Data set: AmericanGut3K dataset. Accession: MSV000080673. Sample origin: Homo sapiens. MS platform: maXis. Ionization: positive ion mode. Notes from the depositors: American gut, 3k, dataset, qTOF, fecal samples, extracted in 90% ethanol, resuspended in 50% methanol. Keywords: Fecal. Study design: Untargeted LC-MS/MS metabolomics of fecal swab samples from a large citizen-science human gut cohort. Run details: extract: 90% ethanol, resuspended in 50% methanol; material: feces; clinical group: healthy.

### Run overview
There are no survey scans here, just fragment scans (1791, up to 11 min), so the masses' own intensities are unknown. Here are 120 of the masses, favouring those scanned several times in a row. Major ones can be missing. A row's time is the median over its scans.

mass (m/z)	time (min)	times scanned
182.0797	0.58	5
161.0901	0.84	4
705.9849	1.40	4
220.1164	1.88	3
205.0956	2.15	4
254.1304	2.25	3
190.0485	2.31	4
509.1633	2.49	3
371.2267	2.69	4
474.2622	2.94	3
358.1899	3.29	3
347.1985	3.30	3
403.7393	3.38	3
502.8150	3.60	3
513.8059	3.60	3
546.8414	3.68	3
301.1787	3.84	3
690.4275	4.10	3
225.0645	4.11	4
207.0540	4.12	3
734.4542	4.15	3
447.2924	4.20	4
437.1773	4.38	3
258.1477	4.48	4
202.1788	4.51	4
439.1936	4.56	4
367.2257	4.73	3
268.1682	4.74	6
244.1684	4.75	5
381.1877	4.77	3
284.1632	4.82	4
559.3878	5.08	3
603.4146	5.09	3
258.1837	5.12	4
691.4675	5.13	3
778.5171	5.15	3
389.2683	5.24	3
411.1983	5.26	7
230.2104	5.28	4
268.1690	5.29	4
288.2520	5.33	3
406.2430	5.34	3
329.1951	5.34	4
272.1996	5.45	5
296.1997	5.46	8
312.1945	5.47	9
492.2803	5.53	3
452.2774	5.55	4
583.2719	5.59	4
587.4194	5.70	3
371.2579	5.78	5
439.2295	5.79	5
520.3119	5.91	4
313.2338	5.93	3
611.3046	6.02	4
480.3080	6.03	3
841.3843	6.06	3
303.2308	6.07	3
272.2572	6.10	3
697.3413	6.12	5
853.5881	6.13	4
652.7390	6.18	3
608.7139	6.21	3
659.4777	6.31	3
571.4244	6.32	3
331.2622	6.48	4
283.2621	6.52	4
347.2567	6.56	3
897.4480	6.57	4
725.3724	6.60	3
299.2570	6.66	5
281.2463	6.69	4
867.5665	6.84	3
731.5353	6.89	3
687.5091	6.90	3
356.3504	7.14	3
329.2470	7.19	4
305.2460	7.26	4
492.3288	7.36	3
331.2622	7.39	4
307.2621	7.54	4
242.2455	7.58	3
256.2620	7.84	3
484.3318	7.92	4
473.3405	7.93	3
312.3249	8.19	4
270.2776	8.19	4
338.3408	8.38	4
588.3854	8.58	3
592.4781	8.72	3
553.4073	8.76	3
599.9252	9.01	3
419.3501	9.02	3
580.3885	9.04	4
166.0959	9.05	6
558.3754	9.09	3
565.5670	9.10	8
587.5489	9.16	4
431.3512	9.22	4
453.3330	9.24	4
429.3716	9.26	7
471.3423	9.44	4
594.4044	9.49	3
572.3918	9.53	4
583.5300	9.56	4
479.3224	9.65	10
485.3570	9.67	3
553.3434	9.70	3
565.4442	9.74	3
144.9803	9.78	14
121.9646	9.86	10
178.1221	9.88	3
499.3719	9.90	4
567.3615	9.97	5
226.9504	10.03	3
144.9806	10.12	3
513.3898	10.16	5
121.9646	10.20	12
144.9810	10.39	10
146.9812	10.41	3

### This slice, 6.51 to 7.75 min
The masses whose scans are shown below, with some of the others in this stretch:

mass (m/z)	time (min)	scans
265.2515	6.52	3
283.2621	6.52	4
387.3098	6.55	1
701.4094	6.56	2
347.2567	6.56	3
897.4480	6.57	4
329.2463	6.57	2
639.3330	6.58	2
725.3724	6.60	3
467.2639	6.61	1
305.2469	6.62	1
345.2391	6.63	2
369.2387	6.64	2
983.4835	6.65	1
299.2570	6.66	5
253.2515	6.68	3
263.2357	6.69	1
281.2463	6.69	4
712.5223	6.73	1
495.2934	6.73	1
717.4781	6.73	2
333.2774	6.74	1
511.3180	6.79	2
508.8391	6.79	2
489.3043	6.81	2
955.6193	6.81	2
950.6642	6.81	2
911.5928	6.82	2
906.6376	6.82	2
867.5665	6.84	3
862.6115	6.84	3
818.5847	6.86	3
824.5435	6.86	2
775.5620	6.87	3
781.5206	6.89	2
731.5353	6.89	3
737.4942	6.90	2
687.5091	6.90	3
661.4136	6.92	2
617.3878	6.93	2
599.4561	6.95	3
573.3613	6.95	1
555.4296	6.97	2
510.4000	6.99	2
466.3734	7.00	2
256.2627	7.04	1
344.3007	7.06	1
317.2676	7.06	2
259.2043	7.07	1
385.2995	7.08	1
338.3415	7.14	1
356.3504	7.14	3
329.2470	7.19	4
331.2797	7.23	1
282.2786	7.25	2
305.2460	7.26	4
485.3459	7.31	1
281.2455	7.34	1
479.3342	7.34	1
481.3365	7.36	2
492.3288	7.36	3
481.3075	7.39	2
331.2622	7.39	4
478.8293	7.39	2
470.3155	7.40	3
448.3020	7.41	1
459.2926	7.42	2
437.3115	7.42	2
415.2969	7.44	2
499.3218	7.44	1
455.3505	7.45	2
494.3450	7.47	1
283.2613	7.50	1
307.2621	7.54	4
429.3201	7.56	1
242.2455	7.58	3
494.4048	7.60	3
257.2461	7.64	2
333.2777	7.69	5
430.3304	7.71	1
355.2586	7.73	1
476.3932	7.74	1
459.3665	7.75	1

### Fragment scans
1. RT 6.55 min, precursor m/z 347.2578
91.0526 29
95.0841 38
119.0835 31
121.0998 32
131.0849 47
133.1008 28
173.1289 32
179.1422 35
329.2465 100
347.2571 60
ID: Ion formula C22H35O3+; adduct and structure open. (p = 0.99).
Peaks:
  91.0526 = C7H7+
  95.0841 = C7H11+
  119.0835 = C9H11+
  121.0998 = C9H13+
  131.0849 = C10H11+
  133.1008 = C10H13+
  179.1422 = C12H19O+
  329.2465 = C22H33O2+ (loss of H2O)
  347.2571 = C22H35O3+ precursor

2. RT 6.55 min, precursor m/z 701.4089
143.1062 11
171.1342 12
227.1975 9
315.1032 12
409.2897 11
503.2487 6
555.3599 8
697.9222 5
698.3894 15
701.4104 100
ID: No formula scored well. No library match.

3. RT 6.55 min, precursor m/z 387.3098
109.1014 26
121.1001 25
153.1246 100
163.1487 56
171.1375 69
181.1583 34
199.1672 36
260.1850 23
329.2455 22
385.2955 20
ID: Best ion formula, uncertain: C22H43O5+.

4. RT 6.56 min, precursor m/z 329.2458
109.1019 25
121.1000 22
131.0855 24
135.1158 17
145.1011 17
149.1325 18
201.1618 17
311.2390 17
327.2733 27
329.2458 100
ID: Fragments with one fitting formula: 149.1325 C11H17+, 145.1011 C11H13+, 135.1158 C10H15+, 131.0855 C10H11+. No formula scored well. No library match.

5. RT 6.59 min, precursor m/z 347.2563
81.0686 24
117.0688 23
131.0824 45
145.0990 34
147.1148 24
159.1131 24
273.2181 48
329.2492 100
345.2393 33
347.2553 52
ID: Ion formula C22H35O3+; adduct and structure open.

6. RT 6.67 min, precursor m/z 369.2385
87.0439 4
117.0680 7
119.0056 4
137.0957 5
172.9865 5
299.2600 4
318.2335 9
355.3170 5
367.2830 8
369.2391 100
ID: Ion formula C22H34NaO3+; adduct and structure open. Another ion of the same compound would help confirm this.

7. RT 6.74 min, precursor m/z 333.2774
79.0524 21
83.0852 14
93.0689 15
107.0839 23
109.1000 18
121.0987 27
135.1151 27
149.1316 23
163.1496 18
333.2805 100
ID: Fragments with one fitting formula: 149.1316 C11H17+, 83.0852 C6H11+. No formula scored well. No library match.

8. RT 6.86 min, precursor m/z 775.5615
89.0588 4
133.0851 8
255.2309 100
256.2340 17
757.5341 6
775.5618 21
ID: Best ion formula, uncertain: C39H81O14+. What was isolated is the M+2 isotope of that ion. (p = 0.59)

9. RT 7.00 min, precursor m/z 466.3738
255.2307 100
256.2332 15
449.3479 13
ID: Tentatively CCCCCCCCCCCCCC(=O)OCCOCCOCCOCCOCCO or a related isomer (C24H48O7, [M+NH4]+). (p = 0.67). Likely class: Fatty Acyls.
Peaks:
  255.2307 = C16H31O2+

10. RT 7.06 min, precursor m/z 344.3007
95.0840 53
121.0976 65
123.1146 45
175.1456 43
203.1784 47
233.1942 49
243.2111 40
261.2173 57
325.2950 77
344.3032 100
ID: No formula scored well. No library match.

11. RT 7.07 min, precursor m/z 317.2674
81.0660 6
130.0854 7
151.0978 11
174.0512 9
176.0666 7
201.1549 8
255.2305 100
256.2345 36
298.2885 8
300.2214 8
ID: [M+H]+ of C18H36O4; probably 2-(2-hydroxyethoxy)ethyl tetradecanoate, CCCCCCCCCCCCCC(=O)OCCOCCO or a near isomer. (p = 0.70). Likely class: Fatty Acyls. This scan alone may not settle the call.
Peaks:
  255.2305 = C16H31O2+ (loss of C2H6O2)

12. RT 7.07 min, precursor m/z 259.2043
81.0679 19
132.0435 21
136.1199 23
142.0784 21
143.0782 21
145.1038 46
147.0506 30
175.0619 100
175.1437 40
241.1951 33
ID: Best ion formula, uncertain: C18H27O+.

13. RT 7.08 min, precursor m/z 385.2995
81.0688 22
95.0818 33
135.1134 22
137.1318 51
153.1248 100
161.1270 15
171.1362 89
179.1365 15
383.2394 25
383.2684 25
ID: Fragments with one fitting formula: 137.1318 C10H17+. No formula scored well. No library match.

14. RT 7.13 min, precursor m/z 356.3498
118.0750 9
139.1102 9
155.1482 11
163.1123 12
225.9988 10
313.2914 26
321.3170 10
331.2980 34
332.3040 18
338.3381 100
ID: Best ion formula, uncertain: C22H46NO2+.

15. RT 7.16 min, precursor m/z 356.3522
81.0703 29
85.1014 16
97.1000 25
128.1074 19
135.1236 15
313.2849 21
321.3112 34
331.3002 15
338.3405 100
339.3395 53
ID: Best ion formula, uncertain: C22H46NO2+. (p = 0.83).
Peaks:
  81.0703 = C6H9+
  85.1014 = C6H13+
  97.1000 = C7H13+
  128.1074 = C7H14NO+
  321.3112 = C22H41O+ (loss of H2O + NH3)
  338.3405 = C22H44NO+ (loss of H2O)

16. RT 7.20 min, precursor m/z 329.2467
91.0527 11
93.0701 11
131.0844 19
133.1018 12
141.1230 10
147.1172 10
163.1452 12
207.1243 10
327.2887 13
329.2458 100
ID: Ion formula C22H33O2+; adduct and structure open.

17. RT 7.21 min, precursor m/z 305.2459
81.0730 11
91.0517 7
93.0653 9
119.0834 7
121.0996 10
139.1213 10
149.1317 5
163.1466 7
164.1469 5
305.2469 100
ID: Best ion formula, uncertain: C20H33O2+.

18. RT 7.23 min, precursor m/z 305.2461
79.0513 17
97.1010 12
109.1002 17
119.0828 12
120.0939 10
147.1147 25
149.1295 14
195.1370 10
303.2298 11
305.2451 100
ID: Best ion formula, uncertain: C20H33O2+.

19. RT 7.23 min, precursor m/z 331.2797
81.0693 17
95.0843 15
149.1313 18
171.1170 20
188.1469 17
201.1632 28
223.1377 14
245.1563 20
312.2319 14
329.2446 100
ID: Ion formula C19H39O4+; adduct and structure open. This scan alone may not settle the call. Some main peaks are unassigned, so the spectrum may be mixed.

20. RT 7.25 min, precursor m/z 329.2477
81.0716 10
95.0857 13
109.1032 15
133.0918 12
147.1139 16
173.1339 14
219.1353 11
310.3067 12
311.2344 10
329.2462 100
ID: Best ion formula, uncertain: C22H33O2+.

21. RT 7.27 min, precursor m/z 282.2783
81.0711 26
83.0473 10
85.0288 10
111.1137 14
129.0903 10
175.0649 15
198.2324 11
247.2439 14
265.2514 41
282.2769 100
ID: Best ion formula, uncertain: C18H36NO+.

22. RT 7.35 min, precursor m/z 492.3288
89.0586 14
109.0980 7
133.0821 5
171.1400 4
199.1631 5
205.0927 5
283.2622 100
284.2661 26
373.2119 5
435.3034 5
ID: Best ion formula, uncertain: C28H46NO6+. This scan alone may not settle the call. (p = 0.70).
Peaks:
  283.2622 = C18H35O2+
  435.3034 = C26H43O5+ (loss of C2H3NO)

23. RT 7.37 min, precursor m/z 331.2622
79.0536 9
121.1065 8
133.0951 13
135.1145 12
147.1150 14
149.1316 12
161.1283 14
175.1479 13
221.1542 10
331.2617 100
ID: Ion formula C22H35O2+; adduct and structure open.

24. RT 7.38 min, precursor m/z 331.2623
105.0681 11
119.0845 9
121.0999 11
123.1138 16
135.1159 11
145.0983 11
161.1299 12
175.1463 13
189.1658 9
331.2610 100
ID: Ion formula C22H35O2+; adduct and structure open.

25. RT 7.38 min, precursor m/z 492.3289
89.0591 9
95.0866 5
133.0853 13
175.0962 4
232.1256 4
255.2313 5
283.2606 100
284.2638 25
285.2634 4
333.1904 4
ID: Best ion formula, uncertain: C28H46NO6+. This scan alone may not settle the call. (p = 0.82).
Peaks:
  175.0962 = C8H15O4+
  255.2313 = C16H31O2+
  283.2606 = C18H35O2+

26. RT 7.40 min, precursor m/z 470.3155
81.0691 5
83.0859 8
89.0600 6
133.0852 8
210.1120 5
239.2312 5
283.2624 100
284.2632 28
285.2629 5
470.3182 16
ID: Fragments with one fitting formula: 89.0600 C4H9O2+, 83.0859 C6H11+. No formula scored well. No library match.

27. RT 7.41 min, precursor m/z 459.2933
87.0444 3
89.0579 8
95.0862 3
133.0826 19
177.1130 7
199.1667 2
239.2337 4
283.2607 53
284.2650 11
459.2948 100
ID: Best ion formula, uncertain: C24H43O8+. This scan alone may not settle the call. (p = 0.80).
Peaks:
  87.0444 = C4H7O2+
  89.0579 = C4H9O2+
  95.0862 = C7H11+
  199.1667 = C12H23O2+
  239.2337 = C16H31O+
  283.2607 = C18H35O2+
  459.2948 = C24H43O8+ precursor

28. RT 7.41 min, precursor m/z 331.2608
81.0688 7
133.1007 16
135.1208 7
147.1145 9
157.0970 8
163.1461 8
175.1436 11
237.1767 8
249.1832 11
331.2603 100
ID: Ion formula C22H35O2+; adduct and structure open.

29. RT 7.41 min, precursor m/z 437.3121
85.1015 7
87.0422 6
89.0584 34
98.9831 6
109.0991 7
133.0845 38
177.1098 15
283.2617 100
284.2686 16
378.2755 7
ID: Fragments with one fitting formula: 89.0584 C4H9O2+, 87.0422 C4H7O2+, 85.1015 C6H13+. No formula scored well. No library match.

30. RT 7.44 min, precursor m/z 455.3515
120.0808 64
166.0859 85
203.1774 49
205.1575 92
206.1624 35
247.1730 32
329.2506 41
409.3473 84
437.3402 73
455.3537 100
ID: Precursor loses H2O to 437.3402, CH2O2 to 409.3473. Fragments with one fitting formula: 120.0808 C8H10N+. No formula scored well. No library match.

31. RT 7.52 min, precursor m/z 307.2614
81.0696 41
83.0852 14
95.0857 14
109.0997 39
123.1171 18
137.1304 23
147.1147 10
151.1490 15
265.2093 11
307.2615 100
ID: Ion formula C20H35O2+; adduct and structure open. (p = 0.98).
Peaks:
  81.0696 = C6H9+
  83.0852 = C6H11+
  95.0857 = C7H11+
  109.0997 = C8H13+
  123.1171 = C9H15+
  137.1304 = C10H17+
  147.1147 = C11H15+
  307.2615 = C20H35O2+ precursor

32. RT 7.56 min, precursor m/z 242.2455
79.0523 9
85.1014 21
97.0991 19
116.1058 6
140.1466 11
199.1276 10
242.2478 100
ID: Best ion formula, uncertain: C15H32NO+. (p = 0.51).
Chance of each structure for C15H31NO [M+H]+:
  N-tridecylacetamide, CCCCCCCCCCCCCNC(C)=O 20%
  CC(C)CC(C)OCCNC1CCC(C)CC1 4%
  6-Acetamidotridecane, CCCCCCCC(CCCCC)NC(C)=O 3%
  none of these 73%
Peaks:
  79.0523 = C6H7+
  85.1014 = C6H13+
  97.0991 = C7H13+
  116.1058 = C6H14NO+
  242.2478 = C15H32NO+ precursor

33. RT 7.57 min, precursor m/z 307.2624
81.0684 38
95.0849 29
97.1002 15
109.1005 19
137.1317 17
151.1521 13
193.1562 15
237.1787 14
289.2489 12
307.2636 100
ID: Ion formula C20H35O2+; adduct and structure open. (p = 1.00).
Peaks:
  81.0684 = C6H9+
  95.0849 = C7H11+
  97.1002 = C7H13+
  109.1005 = C8H13+
  137.1317 = C10H17+
  193.1562 = C13H21O+
  289.2489 = C20H33O+ (loss of H2O)
  307.2636 = C20H35O2+ precursor

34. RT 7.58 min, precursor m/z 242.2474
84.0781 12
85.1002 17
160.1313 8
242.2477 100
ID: Best ion formula, uncertain: C15H32NO+.

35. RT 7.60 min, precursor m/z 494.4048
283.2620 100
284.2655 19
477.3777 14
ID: Ion formula C26H56NO7+; adduct and structure open. Some main peaks are unassigned, so the spectrum may be mixed.

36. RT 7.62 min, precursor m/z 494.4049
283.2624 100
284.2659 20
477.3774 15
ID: Ion formula C26H56NO7+; adduct and structure open. Some main peaks are unassigned, so the spectrum may be mixed.

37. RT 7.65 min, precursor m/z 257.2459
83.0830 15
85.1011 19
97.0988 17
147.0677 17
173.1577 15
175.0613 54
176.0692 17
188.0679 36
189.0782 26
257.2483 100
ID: Fragments with one fitting formula: 85.1011 C6H13+. No formula scored well. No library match.

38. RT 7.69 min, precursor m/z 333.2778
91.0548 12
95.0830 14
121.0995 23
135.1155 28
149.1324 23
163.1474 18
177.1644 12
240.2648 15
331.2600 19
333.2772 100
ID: Ion formula C22H37O2+; adduct and structure open.

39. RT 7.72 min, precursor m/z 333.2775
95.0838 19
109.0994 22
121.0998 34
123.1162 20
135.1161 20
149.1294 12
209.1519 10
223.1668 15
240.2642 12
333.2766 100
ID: Ion formula C22H37O2+; adduct and structure open. (p = 1.00).
Peaks:
  95.0838 = C7H11+
  109.0994 = C8H13+
  121.0998 = C9H13+
  123.1162 = C9H15+
  135.1161 = C10H15+
  209.1519 = C13H21O2+
  223.1668 = C14H23O2+
  333.2766 = C22H37O2+ precursor

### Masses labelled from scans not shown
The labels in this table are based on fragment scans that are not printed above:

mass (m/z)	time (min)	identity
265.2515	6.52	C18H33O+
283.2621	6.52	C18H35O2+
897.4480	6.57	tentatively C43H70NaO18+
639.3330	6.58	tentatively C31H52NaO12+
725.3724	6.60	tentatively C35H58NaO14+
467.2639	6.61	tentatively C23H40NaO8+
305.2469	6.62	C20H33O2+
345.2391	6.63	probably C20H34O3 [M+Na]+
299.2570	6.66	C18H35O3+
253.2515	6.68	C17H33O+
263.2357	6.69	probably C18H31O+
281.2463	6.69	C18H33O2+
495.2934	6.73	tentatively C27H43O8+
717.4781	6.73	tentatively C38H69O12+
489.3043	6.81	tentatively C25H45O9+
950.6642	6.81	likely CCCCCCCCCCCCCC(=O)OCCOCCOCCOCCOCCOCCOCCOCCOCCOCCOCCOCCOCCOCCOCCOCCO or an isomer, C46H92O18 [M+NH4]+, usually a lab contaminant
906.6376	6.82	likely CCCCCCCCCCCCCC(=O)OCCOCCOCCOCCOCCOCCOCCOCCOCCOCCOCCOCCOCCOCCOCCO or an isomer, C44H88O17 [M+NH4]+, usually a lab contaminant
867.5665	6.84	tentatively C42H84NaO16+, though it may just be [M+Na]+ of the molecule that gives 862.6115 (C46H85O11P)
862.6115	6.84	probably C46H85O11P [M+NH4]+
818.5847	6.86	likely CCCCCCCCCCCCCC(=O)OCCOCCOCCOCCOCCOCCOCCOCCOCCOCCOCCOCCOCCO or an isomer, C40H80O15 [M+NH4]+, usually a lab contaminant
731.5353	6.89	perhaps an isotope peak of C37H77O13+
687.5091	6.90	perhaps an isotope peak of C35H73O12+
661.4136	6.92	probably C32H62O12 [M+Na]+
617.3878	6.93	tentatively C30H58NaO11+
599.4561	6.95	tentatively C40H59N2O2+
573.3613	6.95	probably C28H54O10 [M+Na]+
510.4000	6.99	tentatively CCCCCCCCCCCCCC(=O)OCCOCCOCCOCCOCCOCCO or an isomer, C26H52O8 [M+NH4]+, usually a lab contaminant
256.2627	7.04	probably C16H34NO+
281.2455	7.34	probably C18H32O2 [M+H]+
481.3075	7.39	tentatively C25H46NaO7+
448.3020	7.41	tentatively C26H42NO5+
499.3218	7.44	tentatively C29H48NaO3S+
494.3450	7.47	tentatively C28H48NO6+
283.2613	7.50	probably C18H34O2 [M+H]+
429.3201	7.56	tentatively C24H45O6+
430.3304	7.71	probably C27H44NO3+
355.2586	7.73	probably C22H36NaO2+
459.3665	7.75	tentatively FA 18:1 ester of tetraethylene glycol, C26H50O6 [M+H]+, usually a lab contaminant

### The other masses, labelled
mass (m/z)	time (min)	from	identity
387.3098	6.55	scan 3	tentatively C22H43O5+
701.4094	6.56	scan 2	unlabelled
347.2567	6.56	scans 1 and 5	C22H35O3+
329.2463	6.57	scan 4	unlabelled
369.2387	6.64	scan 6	probably C22H34NaO3+
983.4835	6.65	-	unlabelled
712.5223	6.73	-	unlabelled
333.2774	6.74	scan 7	unlabelled
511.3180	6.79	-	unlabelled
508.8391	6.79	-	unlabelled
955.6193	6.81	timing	probably [M+Na]+ of the molecule that gives 950.6642 (C46H92O18), usually a lab contaminant
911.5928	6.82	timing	probably [M+Na]+ of the molecule that gives 906.6376 (C44H88O17), usually a lab contaminant
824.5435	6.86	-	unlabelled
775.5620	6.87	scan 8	perhaps an isotope peak of C39H81O14+
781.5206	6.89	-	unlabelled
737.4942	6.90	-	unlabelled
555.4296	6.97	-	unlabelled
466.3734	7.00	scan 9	tentatively CCCCCCCCCCCCCC(=O)OCCOCCOCCOCCOCCO or an isomer, C24H48O7 [M+NH4]+, usually a lab contaminant
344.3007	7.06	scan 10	unlabelled
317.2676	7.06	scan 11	likely 2-(2-hydroxyethoxy)ethyl tetradecanoate or an isomer, C18H36O4 [M+H]+, usually a lab contaminant
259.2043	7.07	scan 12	tentatively C18H27O+
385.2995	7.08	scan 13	unlabelled
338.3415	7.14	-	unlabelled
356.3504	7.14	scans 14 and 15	tentatively C22H46NO2+
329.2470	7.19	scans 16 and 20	probably C22H33O2+
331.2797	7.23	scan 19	probably C19H39O4+ (the spectrum may be mixed)
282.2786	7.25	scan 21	tentatively C18H36NO+
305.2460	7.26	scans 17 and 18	tentatively C20H33O2+
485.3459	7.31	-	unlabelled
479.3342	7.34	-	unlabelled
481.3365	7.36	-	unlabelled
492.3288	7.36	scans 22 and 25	tentatively C28H46NO6+
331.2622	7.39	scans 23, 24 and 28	probably C22H35O2+
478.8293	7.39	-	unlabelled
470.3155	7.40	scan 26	unlabelled
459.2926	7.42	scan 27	tentatively C24H43O8+
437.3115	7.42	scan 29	unlabelled
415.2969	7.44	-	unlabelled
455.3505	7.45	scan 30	unlabelled
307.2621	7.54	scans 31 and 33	C20H35O2+
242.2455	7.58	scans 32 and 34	tentatively C15H32NO+
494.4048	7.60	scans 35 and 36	probably C26H56NO7+ (the spectrum may be mixed)
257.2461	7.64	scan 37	unlabelled
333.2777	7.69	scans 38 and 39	probably C22H37O2+
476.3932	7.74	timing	probably [M+NH4]+ of the molecule that gives 459.3665 (tentatively FA 18:1 ester of tetraethylene glycol), usually a lab contaminant

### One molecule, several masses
- At 6.81 min, 2 masses probably come from one molecule, likely CCCCCCCCCCCCCC(=O)OCCOCCOCCOCCOCCOCCOCCOCCOCCOCCOCCOCCOCCOCCOCCOCCO or an isomer (C46H92O18), usually a lab contaminant: 950.6642 [M+NH4]+ and 955.6193 [M+Na]+.
- At 6.82 min, 2 masses probably come from one molecule, likely CCCCCCCCCCCCCC(=O)OCCOCCOCCOCCOCCOCCOCCOCCOCCOCCOCCOCCOCCOCCOCCO or an isomer (C44H88O17), usually a lab contaminant: 906.6376 [M+NH4]+ and 911.5928 [M+Na]+.
- At 7.75 min, 2 masses probably come from one molecule, tentatively FA 18:1 ester of tetraethylene glycol (C26H50O6), usually a lab contaminant: 459.3665 [M+H]+ and 476.3932 [M+NH4]+.